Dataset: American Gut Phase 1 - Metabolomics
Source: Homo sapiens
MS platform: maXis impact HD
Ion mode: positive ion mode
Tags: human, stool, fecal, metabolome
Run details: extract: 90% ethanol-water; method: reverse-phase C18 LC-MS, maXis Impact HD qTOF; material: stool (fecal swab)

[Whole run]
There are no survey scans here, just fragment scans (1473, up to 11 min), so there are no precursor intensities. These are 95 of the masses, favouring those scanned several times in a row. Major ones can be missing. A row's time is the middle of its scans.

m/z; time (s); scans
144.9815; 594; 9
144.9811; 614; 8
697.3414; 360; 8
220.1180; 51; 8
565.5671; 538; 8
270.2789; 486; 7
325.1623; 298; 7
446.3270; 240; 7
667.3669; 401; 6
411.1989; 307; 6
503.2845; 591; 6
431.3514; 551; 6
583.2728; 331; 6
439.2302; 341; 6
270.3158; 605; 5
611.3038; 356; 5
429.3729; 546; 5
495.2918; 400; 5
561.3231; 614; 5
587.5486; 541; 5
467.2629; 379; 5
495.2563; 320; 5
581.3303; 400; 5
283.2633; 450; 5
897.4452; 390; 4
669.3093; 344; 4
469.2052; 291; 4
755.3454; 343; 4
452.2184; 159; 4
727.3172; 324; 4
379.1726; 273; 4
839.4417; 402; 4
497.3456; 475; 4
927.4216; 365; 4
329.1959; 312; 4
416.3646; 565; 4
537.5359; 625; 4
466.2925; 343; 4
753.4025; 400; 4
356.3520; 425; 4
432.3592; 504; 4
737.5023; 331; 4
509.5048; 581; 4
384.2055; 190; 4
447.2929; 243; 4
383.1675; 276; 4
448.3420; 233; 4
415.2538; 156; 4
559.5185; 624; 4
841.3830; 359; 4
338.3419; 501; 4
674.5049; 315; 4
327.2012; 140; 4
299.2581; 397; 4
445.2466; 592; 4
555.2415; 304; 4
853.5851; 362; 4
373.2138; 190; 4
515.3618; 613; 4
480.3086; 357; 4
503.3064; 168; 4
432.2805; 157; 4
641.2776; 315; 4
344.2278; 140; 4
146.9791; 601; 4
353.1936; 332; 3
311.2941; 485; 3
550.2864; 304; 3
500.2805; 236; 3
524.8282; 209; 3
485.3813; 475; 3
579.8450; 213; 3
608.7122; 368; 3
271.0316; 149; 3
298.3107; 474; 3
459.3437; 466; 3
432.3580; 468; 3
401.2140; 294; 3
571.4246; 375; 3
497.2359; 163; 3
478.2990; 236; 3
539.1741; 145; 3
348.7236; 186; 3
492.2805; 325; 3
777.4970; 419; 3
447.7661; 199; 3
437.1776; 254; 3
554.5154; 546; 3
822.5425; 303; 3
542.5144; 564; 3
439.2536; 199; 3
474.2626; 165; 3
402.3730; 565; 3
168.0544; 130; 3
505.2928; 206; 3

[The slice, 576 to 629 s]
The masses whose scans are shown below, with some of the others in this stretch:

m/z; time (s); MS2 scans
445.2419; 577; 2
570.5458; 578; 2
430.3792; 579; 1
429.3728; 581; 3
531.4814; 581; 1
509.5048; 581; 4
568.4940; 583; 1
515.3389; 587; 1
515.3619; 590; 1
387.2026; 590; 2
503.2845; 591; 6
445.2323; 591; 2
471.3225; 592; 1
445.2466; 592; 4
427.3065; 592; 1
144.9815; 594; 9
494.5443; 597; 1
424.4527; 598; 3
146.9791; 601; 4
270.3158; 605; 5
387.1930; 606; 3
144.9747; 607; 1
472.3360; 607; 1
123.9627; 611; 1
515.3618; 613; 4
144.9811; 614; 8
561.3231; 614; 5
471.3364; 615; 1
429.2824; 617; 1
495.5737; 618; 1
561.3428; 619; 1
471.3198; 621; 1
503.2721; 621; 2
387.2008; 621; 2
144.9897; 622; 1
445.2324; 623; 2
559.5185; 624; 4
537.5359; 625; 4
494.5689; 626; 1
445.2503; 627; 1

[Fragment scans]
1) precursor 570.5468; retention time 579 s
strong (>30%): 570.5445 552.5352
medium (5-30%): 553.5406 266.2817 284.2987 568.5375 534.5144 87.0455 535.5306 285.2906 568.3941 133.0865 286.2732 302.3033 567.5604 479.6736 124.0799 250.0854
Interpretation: Best ion formula, uncertain: C35H72NO4+.

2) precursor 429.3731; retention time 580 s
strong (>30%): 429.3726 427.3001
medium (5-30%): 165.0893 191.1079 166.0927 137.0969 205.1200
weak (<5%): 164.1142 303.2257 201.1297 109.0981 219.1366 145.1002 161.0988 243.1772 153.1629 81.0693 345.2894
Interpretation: Composition C29H49O2+; not identified further.

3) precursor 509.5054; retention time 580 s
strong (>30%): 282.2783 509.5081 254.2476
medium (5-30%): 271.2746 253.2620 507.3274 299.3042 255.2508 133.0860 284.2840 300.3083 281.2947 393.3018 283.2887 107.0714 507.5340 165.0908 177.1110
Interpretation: Fragments with one fitting formula: 133.0860 C6H13O3+. Formula candidates: C32H65N2O2+ 0.20. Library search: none.

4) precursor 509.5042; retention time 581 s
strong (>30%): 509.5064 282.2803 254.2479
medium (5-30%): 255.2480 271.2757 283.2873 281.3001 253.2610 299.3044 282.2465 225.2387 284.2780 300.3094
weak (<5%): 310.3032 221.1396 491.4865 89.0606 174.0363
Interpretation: Best ion formula, uncertain: C32H65N2O2+. This scan alone may not settle the call.
Ranked candidates for C32H64N2O2 [M+H]+:
N-[2-(tetradecanoylamino)ethyl]hexadecanamide, CCCCCCCCCCCCCCCC(=O)NCCNC(=O)CCCCCCCCCCCCC: 0.11
N-[4-(tetradecanoylamino)butyl]tetradecanamide, CCCCCCCCCCCCCC(=O)NCCCCNC(=O)CCCCCCCCCCCCC: 0.03
other: 0.86
Fragment ions:
254.2479: C16H32NO+
282.2803: C18H36NO+
299.3044: C18H39N2O+
509.5064: C32H65N2O2+ precursor

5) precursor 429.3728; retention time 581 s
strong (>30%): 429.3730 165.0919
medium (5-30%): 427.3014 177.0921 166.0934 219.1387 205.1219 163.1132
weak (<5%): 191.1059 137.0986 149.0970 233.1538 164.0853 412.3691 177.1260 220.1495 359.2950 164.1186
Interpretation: Composition C29H49O2+; not identified further. This scan alone may not settle the call.

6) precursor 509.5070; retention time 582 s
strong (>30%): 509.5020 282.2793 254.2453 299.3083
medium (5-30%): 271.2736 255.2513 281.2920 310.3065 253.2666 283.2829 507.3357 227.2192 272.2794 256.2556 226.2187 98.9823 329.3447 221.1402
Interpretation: Best ion formula, uncertain: C32H65N2O2+. This scan alone may not settle the call.

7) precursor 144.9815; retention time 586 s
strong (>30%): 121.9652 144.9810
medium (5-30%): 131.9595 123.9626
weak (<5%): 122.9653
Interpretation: Reads as inorganic or metal-containing ion.

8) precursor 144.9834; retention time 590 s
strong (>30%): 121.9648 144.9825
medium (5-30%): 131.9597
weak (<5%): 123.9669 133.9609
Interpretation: Best ion formula, uncertain: C5H2N2NaS+. This scan alone may not settle the call. Much of the strong signal is not assigned to this ion.

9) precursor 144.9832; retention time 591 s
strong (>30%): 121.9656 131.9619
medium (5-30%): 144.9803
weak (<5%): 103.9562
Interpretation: Probably not a sample metabolite as such: chromium adduct ion, CrC2H7NO3+.

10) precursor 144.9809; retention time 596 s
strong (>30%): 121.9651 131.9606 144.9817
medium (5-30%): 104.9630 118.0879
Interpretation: Reads as inorganic or metal-containing ion.

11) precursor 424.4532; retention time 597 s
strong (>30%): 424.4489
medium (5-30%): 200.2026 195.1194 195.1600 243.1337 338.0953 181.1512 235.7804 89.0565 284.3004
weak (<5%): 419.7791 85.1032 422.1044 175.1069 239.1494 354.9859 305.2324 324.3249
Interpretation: Best ion formula, uncertain: C28H58NO+. This scan alone may not settle the call.

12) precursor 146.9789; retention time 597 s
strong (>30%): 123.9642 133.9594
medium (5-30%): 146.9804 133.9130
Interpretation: Reads as inorganic or metal-containing ion.

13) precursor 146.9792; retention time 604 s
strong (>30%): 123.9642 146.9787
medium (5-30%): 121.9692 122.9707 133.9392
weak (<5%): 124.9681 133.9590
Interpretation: Reads as inorganic or metal-containing ion.

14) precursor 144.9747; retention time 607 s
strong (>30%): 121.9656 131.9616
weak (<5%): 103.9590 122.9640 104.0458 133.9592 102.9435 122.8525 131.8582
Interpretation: Reads as inorganic or metal-containing ion. This scan alone may not settle the call.

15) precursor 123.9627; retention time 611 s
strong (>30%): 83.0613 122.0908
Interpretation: Reads as inorganic or metal-containing ion. This scan alone may not settle the call.

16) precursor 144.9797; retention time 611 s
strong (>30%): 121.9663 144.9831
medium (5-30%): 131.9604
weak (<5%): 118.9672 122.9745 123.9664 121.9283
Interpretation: Reads as inorganic or metal-containing ion.

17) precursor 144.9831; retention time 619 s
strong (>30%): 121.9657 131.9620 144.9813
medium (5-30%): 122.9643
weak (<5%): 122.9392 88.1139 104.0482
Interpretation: Reads as inorganic or metal-containing ion.

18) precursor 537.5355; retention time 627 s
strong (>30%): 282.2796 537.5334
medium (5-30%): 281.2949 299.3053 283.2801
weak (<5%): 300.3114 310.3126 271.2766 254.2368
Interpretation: [M+H]+ of C34H68N2O2; a weak lead is N-[2-(hexadecanoylamino)ethyl]hexadecanamide, CCCCCCCCCCCCCCCC(=O)NCCNC(=O)CCCCCCCCCCCCCCC or something close to it. Likely class: Fatty Acyls.
Fragment ions:
281.2949: C18H37N2+
282.2796: C18H36NO+
299.3053: C18H39N2O+
537.5334: C34H69N2O2+ precursor

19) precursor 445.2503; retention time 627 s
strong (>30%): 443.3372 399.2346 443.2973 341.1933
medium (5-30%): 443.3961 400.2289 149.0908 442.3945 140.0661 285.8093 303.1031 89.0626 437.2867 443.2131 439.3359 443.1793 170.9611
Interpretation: Neutral losses: CH3NO to 400.2289. Fragments with one fitting formula: 149.0908 C5H13N2O3+. No formula scored well. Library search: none.

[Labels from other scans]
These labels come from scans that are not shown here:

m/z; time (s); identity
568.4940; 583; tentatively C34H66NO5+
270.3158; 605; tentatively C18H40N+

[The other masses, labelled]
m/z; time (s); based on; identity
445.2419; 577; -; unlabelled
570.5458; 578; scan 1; tentatively C35H72NO4+
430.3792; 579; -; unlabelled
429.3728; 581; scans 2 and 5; probably C29H49O2+
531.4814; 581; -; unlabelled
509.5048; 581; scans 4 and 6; tentatively C32H65N2O2+
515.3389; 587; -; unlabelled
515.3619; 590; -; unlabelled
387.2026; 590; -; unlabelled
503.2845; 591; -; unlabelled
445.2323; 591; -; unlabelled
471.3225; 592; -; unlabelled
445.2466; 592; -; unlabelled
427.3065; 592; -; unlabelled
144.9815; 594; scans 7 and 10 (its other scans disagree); probably an inorganic or metal-containing ion
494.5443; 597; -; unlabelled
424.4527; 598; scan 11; tentatively C28H58NO+
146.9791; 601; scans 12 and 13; probably an inorganic or metal-containing ion
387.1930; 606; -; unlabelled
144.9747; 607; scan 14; probably an inorganic or metal-containing ion
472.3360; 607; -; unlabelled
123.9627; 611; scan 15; probably an inorganic or metal-containing ion
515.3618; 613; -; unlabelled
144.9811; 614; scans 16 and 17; probably an inorganic or metal-containing ion
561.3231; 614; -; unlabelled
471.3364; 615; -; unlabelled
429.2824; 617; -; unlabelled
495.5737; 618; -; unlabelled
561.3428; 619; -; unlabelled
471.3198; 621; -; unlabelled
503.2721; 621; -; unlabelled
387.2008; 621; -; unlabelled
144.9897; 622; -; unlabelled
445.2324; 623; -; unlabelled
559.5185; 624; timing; probably [M+Na]+ of the molecule that gives 537.5359 (tentatively N-[2-(hexadecanoylamino)ethyl]hexadecanamide or an isomer), usually a lab contaminant
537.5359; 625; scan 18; tentatively N-[2-(hexadecanoylamino)ethyl]hexadecanamide or an isomer, C34H68N2O2 [M+H]+, usually a lab contaminant
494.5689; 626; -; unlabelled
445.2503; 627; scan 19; unlabelled

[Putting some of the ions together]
- At 625 s, 2 masses probably come from one molecule, tentatively N-[2-(hexadecanoylamino)ethyl]hexadecanamide or an isomer (C34H68N2O2), usually a lab contaminant: 537.5359 [M+H]+ and 559.5185 [M+Na]+.